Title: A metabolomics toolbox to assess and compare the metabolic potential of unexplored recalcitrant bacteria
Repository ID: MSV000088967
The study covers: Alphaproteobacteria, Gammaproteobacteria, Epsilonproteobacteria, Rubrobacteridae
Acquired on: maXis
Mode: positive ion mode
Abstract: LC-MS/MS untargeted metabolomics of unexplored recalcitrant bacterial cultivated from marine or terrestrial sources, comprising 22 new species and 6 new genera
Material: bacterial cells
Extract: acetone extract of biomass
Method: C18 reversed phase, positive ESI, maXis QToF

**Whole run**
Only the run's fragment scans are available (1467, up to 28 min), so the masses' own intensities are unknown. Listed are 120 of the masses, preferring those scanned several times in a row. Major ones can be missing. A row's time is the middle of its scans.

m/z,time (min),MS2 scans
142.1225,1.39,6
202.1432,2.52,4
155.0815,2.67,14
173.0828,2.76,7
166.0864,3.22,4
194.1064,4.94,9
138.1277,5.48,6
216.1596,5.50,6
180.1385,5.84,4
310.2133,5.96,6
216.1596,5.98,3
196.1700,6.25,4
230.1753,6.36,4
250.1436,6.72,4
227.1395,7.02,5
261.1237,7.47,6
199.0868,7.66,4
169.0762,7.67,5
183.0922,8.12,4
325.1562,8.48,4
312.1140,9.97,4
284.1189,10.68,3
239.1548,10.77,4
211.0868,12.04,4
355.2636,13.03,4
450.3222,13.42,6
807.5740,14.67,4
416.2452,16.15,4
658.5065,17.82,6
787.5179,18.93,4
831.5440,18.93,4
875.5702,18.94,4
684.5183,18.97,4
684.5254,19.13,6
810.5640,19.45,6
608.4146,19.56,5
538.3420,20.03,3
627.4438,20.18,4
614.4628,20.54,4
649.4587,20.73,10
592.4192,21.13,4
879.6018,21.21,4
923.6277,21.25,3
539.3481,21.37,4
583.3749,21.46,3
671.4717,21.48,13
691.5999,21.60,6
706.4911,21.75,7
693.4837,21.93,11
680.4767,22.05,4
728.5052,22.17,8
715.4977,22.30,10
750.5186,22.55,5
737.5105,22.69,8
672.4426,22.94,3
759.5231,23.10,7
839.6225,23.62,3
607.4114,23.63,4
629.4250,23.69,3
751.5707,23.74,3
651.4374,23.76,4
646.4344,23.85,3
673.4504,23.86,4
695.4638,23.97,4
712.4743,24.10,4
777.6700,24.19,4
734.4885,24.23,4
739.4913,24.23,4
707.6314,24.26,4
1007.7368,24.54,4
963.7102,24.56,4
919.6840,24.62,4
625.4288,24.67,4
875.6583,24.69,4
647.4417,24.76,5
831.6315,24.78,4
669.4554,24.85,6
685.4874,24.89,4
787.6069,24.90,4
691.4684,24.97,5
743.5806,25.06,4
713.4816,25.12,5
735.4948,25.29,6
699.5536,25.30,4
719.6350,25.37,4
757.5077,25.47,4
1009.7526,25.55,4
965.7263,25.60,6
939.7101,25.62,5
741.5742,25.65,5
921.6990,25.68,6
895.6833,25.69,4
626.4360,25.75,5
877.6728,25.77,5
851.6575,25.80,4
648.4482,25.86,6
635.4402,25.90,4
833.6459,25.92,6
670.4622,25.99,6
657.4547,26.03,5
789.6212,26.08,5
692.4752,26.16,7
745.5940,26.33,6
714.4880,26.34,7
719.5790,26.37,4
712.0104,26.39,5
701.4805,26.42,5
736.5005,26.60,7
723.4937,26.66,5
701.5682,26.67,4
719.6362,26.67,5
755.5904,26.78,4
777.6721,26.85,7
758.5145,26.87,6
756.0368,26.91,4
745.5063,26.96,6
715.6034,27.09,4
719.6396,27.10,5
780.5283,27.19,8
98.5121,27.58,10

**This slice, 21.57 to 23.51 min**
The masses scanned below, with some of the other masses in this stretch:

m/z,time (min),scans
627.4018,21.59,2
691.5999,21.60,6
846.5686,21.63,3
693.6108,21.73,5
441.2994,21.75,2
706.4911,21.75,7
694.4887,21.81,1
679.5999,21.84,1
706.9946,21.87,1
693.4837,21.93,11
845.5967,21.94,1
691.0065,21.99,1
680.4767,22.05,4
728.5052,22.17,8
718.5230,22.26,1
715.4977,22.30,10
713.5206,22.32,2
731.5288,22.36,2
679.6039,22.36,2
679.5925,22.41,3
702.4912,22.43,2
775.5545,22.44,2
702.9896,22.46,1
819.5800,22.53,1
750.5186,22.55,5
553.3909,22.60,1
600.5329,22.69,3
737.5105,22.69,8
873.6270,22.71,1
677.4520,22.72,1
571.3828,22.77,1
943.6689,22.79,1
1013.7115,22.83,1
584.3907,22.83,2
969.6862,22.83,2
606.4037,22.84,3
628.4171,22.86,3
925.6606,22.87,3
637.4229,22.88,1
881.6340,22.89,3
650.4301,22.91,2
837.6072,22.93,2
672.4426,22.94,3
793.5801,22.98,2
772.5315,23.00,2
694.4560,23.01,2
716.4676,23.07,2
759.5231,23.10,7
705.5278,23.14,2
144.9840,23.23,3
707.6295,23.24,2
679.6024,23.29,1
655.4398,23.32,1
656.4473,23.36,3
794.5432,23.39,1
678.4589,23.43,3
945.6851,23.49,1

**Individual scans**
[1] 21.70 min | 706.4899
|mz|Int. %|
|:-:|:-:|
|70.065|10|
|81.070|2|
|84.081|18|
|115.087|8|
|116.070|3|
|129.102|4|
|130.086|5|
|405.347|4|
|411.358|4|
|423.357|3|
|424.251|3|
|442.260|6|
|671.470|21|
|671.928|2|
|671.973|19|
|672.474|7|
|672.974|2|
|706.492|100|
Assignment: Low-mass fragments fit 116.070 C5H10NO2+, 115.087 C5H11N2O+, 84.081 C5H10N+, 81.070 C6H9+, 70.065 C4H8N+.

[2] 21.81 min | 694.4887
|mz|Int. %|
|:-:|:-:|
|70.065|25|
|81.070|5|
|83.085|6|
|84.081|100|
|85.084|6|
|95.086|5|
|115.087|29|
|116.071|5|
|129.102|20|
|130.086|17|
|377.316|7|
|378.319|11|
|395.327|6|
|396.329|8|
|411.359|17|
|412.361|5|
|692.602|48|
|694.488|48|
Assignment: Ion formula probably C35H64N7O7+.
Annotated peaks:
  694.488 C35H64N7O7+ precursor
  411.359 C24H47N2O3+
  395.327 C23H43N2O3+
  378.319 C16H40N7O3+
  377.316 C23H41N2O2+
  130.086 C6H12NO2+
  129.102 C6H13N2O+
  116.071 C5H10NO2+
  115.087 C5H11N2O+
  95.086 C7H11+
  84.081 C5H10N+
  83.085 C6H11+
  81.070 C6H9+
  70.065 C4H8N+

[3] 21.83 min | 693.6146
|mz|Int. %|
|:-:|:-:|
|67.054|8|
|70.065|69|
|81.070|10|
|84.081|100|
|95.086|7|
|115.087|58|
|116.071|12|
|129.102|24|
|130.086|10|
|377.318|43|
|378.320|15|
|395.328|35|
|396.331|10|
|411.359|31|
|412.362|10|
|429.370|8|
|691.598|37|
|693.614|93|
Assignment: Likely formula C42H80N2O5 ([M+H]+, ion C42H81N2O5+). A better scan would help confirm this.
Annotated peaks:
  693.614 C42H81N2O5+ precursor
  429.370 C24H49N2O4+
  411.359 C24H47N2O3+
  395.328 C23H43N2O3+
  377.318 C23H41N2O2+
  130.086 C6H12NO2+
  129.102 C6H13N2O+
  116.071 C5H10NO2+
  115.087 C5H11N2O+
  95.086 C7H11+
  84.081 C5H10N+
  81.070 C6H9+
  70.065 C4H8N+
  67.054 C5H7+

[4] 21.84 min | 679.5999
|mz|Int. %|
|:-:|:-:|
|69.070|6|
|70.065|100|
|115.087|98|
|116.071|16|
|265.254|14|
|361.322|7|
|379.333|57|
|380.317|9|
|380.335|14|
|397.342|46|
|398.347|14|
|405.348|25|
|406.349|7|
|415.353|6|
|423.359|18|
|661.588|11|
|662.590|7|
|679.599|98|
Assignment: Likely formula C41H78N2O5 ([M+H]+, ion C41H79N2O5+).
Annotated peaks:
  679.599 C41H79N2O5+ precursor
  661.588 C41H77N2O4+ (loss of H2O)
  423.359 C25H47N2O3+
  415.353 C23H47N2O4+
  405.348 C25H45N2O2+
  397.342 C23H45N2O3+
  380.317 C23H42NO3+
  379.333 C23H43N2O2+
  361.322 C23H41N2O+
  265.254 C18H33O+
  116.071 C5H10NO2+
  115.087 C5H11N2O+
  70.065 C4H8N+
  69.070 C5H9+
Chance of each structure for C41H78N2O5 [M+H]+:
  CCCCCCCCC=CCCCCCCCC(=O)OC(CCCCCCCCC)CCCCCCCC(=O)NC(CCCN)C(=O)O (0.12)
  CCCCCCCCC=CCCCCCCCC(=O)OC(CCCCCCCCCCCCCCC)CC(=O)NC(CCCN)C(=O)O (in silico) (0.07)
  other (0.81)

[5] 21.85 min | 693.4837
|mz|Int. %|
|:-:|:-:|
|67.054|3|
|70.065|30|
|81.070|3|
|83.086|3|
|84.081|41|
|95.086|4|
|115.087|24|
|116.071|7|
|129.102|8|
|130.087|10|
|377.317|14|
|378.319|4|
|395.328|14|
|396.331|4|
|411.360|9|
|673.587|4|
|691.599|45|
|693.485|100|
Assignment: Low-mass fragments fit 130.087 C6H12NO2+, 116.071 C5H10NO2+, 115.087 C5H11N2O+, 95.086 C7H11+, 84.081 C5H10N+, 83.086 C6H11+, 81.070 C6H9+, 70.065 C4H8N+, 67.054 C5H7+.

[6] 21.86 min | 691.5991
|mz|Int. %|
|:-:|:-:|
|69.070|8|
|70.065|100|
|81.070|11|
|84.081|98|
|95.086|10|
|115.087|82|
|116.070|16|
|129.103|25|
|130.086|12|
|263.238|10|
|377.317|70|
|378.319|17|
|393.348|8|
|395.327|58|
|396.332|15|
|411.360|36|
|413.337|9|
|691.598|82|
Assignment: Tentatively CCCCCC=CCC=CCCCCCCCCCC(=O)OC(CCCCCCCC)CCCCCCCC(=O)NC(CCCN)C(=O)O or a related isomer (C42H78N2O5, [M+H]+).
Annotated peaks:
  691.598 C42H79N2O5+ precursor
  413.337 C23H45N2O4+
  411.360 C24H47N2O3+
  395.327 C23H43N2O3+
  393.348 C24H45N2O2+
  377.317 C23H41N2O2+
  263.238 C18H31O+
  130.086 C6H12NO2+
  129.103 C6H13N2O+
  116.070 C5H10NO2+
  115.087 C5H11N2O+
  95.086 C7H11+
  84.081 C5H10N+
  81.070 C6H9+
  70.065 C4H8N+
  69.070 C5H9+

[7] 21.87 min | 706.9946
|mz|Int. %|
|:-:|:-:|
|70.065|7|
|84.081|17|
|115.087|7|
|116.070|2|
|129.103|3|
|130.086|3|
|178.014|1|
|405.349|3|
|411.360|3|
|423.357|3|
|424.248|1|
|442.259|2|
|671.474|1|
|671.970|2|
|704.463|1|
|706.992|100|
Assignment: Low-mass fragments fit 129.103 C6H13N2O+, 116.070 C5H10NO2+, 115.087 C5H11N2O+, 84.081 C5H10N+, 70.065 C4H8N+.

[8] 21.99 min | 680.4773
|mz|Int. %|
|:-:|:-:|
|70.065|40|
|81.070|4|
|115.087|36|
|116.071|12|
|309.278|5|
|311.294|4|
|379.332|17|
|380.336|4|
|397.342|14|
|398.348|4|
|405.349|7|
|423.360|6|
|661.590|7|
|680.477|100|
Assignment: Low-mass fragments fit 116.071 C5H10NO2+, 115.087 C5H11N2O+, 81.070 C6H9+, 70.065 C4H8N+.

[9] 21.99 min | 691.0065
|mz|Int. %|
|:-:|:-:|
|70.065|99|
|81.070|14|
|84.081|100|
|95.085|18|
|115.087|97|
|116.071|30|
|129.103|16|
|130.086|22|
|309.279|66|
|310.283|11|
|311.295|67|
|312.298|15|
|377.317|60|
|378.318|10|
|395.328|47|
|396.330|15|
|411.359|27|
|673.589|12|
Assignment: Low-mass fragments fit 116.071 C5H10NO2+, 115.087 C5H11N2O+, 95.085 C7H11+, 84.081 C5H10N+, 81.070 C6H9+, 70.065 C4H8N+.

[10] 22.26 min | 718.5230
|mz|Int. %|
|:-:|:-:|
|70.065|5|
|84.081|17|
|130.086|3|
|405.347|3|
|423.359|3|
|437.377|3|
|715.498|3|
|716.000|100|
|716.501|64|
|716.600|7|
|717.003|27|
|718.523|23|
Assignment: Low-mass fragments fit 84.081 C5H10N+, 70.065 C4H8N+.

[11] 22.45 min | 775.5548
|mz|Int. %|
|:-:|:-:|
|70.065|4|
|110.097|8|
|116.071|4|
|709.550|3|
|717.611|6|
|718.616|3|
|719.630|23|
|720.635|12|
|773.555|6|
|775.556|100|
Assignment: Low-mass fragments fit 116.071 C5H10NO2+, 110.097 C7H12N+, 70.065 C4H8N+.

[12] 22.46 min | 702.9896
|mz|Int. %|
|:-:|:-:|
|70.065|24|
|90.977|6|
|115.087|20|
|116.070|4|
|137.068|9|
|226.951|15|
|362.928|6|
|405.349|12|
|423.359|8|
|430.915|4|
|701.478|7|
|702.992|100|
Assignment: Low-mass fragments fit 116.070 C5H10NO2+, 115.087 C5H11N2O+, 70.065 C4H8N+.

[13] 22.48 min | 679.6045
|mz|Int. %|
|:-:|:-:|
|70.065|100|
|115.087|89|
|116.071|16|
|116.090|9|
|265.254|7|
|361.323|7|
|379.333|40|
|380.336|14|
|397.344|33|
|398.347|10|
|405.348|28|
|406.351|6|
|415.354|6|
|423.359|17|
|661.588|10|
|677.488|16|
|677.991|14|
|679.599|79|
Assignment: Likely formula C41H78N2O5 ([M+H]+, ion C41H79N2O5+).
Annotated peaks:
  679.599 C41H79N2O5+ precursor
  661.588 C41H77N2O4+ (loss of H2O)
  423.359 C25H47N2O3+
  415.354 C23H47N2O4+
  405.348 C25H45N2O2+
  397.344 C23H45N2O3+
  379.333 C23H43N2O2+
  361.323 C23H41N2O+
  265.254 C18H33O+
  116.071 C5H10NO2+
  115.087 C5H11N2O+
  70.065 C4H8N+
Chance of each structure for C41H78N2O5 [M+H]+:
  CCCCCCCCC=CCCCCCCCC(=O)OC(CCCCCCCCC)CCCCCCCC(=O)NC(CCCN)C(=O)O (0.12)
  CCCCCCCCC=CCCCCCCCC(=O)OC(CCCCCCCCCCCCCCC)CC(=O)NC(CCCN)C(=O)O (in silico) (0.07)
  other (0.81)

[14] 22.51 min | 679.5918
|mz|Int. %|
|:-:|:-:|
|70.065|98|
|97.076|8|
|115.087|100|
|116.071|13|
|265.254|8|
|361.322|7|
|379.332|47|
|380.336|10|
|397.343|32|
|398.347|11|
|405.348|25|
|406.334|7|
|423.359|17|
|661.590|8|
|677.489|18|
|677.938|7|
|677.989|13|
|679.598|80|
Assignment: Low-mass fragments fit 116.071 C5H10NO2+, 115.087 C5H11N2O+, 97.076 C5H9N2+, 70.065 C4H8N+.

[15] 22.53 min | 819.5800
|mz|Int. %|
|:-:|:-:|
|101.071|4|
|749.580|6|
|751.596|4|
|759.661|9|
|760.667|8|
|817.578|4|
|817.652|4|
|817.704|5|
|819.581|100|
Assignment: Ion formula probably C42H84NaO13+. This ion alone may not settle the call.

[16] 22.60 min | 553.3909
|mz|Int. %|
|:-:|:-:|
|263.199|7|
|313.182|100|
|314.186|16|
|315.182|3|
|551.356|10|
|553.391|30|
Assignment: Likely formula C30H58O5S ([M+Na]+, ion C30H58NaO5S+).
Annotated peaks:
  553.391 C30H58NaO5S+ precursor
  263.199 C15H28NaO2+
Chance of each structure for C30H58O5S [M+Na]+:
  Didodecyl 3,3'-sulphinylbispropionate, CCCCCCCCCCCCOC(=O)CC[S+]([O-])CCC(=O)OCCCCCCCCCCCC (0.37)
  other (0.63)

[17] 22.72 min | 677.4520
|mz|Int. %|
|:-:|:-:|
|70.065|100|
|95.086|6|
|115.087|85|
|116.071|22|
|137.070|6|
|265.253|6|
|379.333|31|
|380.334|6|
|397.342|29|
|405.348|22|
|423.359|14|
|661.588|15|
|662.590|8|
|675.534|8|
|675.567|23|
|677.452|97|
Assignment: Low-mass fragments fit 116.071 C5H10NO2+, 115.087 C5H11N2O+, 95.086 C7H11+, 70.065 C4H8N+.

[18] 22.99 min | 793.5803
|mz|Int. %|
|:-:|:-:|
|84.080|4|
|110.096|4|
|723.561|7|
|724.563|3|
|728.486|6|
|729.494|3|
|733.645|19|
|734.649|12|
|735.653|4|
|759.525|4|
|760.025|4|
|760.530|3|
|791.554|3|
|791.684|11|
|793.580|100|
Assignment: Low-mass fragments fit 110.096 C7H12N+, 84.080 C5H10N+.

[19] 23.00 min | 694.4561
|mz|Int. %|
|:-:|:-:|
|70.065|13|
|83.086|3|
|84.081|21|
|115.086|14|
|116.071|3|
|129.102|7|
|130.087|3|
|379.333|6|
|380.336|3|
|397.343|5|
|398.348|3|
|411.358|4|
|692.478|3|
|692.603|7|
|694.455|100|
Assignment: Low-mass fragments fit 116.071 C5H10NO2+, 115.086 C5H11N2O+, 84.081 C5H10N+, 83.086 C6H11+, 70.065 C4H8N+.

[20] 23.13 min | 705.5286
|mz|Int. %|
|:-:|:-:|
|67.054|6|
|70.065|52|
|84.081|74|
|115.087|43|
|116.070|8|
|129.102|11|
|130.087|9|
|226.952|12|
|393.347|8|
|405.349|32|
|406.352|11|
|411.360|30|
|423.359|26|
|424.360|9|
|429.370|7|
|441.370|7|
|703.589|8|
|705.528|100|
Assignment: Ion formula probably C38H69N6O6+.
Annotated peaks:
  705.528 C38H69N6O6+ precursor
  423.359 C25H47N2O3+
  411.360 C24H47N2O3+
  405.349 C25H45N2O2+
  393.347 C24H45N2O2+
  130.087 C6H12NO2+
  129.102 C6H13N2O+
  116.070 C5H10NO2+
  115.087 C5H11N2O+
  84.081 C5H10N+
  70.065 C4H8N+
  67.054 C5H7+

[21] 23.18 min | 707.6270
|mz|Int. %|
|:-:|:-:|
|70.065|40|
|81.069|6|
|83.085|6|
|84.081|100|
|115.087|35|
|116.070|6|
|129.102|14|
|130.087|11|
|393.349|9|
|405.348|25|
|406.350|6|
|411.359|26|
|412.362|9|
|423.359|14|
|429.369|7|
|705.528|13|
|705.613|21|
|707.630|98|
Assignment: Likely formula C43H82N2O5 ([M+H]+, ion C43H83N2O5+).
Annotated peaks:
  707.630 C43H83N2O5+ precursor
  429.369 C24H49N2O4+
  423.359 C25H47N2O3+
  411.359 C24H47N2O3+
  405.348 C25H45N2O2+
  393.349 C24H45N2O2+
  130.087 C6H12NO2+
  129.102 C6H13N2O+
  116.070 C5H10NO2+
  115.087 C5H11N2O+
  84.081 C5H10N+
  83.085 C6H11+
  81.069 C6H9+
  70.065 C4H8N+
Chance of each structure for C43H82N2O5 [M+H]+:
  CCCCCCCCCC=CCCCCCCCC(=O)OC(CCCCCCCCCC)CCCCCCCC(=O)NC(CCCN)C(=O)O (0.26)
  CCCCCCCCC=CC(CCCCCCCCC(=O)NC(CCCN)C(=O)O)OC(=O)CCCCCCCCCCCCCCCCC (0.12)
  CCCCCCCCCCC=CCCCCCC(CCCCCCCC(=O)NC(CCCN)C(=O)O)OC(=O)CCCCCCCCCCC (0.05)
  CCCCCCCCC=CCCCCCCCC(=O)OC(CCCCCCCCCCC)CCCCCCCC(=O)NC(CCCN)C(=O)O (0.04)
  CCCCCCCCC=CCCCC(CCCCCCCC(=O)NC(CCCN)C(=O)O)OC(=O)CCCCCCCCCCCCCCC (0.04)
  other (0.49)

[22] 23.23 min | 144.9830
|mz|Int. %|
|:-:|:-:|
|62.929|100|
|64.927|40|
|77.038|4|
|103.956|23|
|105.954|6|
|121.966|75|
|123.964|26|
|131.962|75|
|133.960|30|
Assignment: Reads as inorganic or metal-containing ion.

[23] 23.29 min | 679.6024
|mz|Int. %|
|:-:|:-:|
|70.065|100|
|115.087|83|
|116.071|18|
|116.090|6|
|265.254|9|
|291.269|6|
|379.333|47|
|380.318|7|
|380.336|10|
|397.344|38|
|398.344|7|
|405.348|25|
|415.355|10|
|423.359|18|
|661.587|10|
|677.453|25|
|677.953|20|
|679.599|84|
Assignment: Likely formula C41H78N2O5 ([M+H]+, ion C41H79N2O5+).
Annotated peaks:
  679.599 C41H79N2O5+ precursor
  661.587 C41H77N2O4+ (loss of H2O)
  423.359 C25H47N2O3+
  415.355 C23H47N2O4+
  405.348 C25H45N2O2+
  397.344 C23H45N2O3+
  380.318 C23H42NO3+
  379.333 C23H43N2O2+
  291.269 C20H35O+
  265.254 C18H33O+
  116.071 C5H10NO2+
  115.087 C5H11N2O+
  70.065 C4H8N+
Chance of each structure for C41H78N2O5 [M+H]+:
  CCCCCCCCC=CCCCCCCCC(=O)OC(CCCCCCCCC)CCCCCCCC(=O)NC(CCCN)C(=O)O (0.12)
  CCCCCCCCC=CCCCCCCCC(=O)OC(CCCCCCCCCCCCCCC)CC(=O)NC(CCCN)C(=O)O (in silico) (0.07)
  other (0.81)

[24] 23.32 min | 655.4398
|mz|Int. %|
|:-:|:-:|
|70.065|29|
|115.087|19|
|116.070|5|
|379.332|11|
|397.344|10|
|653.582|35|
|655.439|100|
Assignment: Low-mass fragments fit 116.070 C5H10NO2+, 115.087 C5H11N2O+, 70.065 C4H8N+.

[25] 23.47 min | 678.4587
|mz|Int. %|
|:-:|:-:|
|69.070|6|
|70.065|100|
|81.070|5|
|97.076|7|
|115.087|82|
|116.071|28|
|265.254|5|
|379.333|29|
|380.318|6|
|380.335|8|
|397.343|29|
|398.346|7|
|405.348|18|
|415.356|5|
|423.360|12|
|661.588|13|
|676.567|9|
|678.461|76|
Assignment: Ion formula probably C39H60N5O5+. A better scan would help confirm this.
Annotated peaks:
  678.461 C39H60N5O5+ precursor
  423.360 C25H47N2O3+
  415.356 C28H47O2+
  405.348 C25H45N2O2+
  397.343 C23H45N2O3+
  380.318 C23H42NO3+
  379.333 C23H43N2O2+
  265.254 C18H33O+
  116.071 C5H10NO2+
  115.087 C5H11N2O+
  97.076 C5H9N2+
  81.070 C6H9+
  70.065 C4H8N+
  69.070 C5H9+

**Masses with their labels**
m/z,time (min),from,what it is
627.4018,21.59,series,"likely an ethoxylated polymer, one of a series 44.026 Da apart in neutral mass"
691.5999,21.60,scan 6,"tentatively CCCCCC=CCC=CCCCCCCCCCC(=O)OC(CCCCCCCC)CCCCCCCC(=O)NC(CCCN)C(=O)O or an isomer, C42H78N2O5 [M+H]+"
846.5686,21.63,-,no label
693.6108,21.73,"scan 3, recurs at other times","probably C42H80N2O5 [M+H]+ (perhaps background, or a peak's tail)"
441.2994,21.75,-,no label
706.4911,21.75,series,"likely an ethoxylated polymer, one of a series 44.026 Da apart in neutral mass"
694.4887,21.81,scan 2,tentatively C35H64N7O7+
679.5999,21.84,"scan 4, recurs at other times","probably C41H78N2O5 [M+H]+ (perhaps background, or a peak's tail)"
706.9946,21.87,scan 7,no label
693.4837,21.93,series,"likely an ethoxylated polymer, one of a series 44.026 Da apart in neutral mass"
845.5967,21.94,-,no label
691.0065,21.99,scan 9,no label
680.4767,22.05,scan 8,no label
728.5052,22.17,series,"likely an ethoxylated polymer, one of a series 44.026 Da apart in neutral mass"
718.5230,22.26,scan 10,no label
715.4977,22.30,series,"likely an ethoxylated polymer, one of a series 44.026 Da apart in neutral mass"
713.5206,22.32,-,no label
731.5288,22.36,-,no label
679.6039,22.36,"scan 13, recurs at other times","probably C41H78N2O5 [M+H]+ (perhaps background, or a peak's tail)"
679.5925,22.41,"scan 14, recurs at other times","no label (perhaps background, or a peak's tail)"
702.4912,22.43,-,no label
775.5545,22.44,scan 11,no label
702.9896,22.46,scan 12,no label
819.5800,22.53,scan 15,tentatively C42H84NaO13+
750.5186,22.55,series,"likely an ethoxylated polymer, one of a series 44.026 Da apart in neutral mass"
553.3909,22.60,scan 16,probably C30H58O5S [M+Na]+
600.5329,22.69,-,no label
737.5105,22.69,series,"likely an ethoxylated polymer, one of a series 44.026 Da apart in neutral mass"
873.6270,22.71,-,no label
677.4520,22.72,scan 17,no label
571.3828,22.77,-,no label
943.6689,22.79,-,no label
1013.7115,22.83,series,"likely an ethoxylated polymer, one of a series 44.026 Da apart in neutral mass"
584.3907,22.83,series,"likely an ethoxylated polymer, one of a series 44.026 Da apart in neutral mass"
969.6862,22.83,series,"likely an ethoxylated polymer, one of a series 44.026 Da apart in neutral mass"
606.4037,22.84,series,"likely an ethoxylated polymer, one of a series 44.026 Da apart in neutral mass"
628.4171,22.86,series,"likely an ethoxylated polymer, one of a series 44.026 Da apart in neutral mass"
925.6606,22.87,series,"likely an ethoxylated polymer, one of a series 44.026 Da apart in neutral mass"
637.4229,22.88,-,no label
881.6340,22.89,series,"likely an ethoxylated polymer, one of a series 44.026 Da apart in neutral mass"
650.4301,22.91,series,"likely an ethoxylated polymer, one of a series 44.026 Da apart in neutral mass"
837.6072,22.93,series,"likely an ethoxylated polymer, one of a series 44.026 Da apart in neutral mass"
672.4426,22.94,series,"likely an ethoxylated polymer, one of a series 44.026 Da apart in neutral mass"
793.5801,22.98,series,"likely an ethoxylated polymer, one of a series 44.026 Da apart in neutral mass"
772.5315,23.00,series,"likely an ethoxylated polymer, one of a series 44.026 Da apart in neutral mass"
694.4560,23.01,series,"likely an ethoxylated polymer, one of a series 44.026 Da apart in neutral mass"
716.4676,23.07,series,"likely an ethoxylated polymer, one of a series 44.026 Da apart in neutral mass"
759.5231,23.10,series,"likely an ethoxylated polymer, one of a series 44.026 Da apart in neutral mass"
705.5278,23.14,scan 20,tentatively C38H69N6O6+
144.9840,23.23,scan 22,probably an inorganic or metal-containing ion
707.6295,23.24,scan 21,probably C43H82N2O5 [M+H]+
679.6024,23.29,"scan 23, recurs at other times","probably C41H78N2O5 [M+H]+ (perhaps background, or a peak's tail)"
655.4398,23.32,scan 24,no label
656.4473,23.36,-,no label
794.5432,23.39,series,"likely an ethoxylated polymer, one of a series 44.026 Da apart in neutral mass"
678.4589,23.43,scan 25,tentatively C39H60N5O5+
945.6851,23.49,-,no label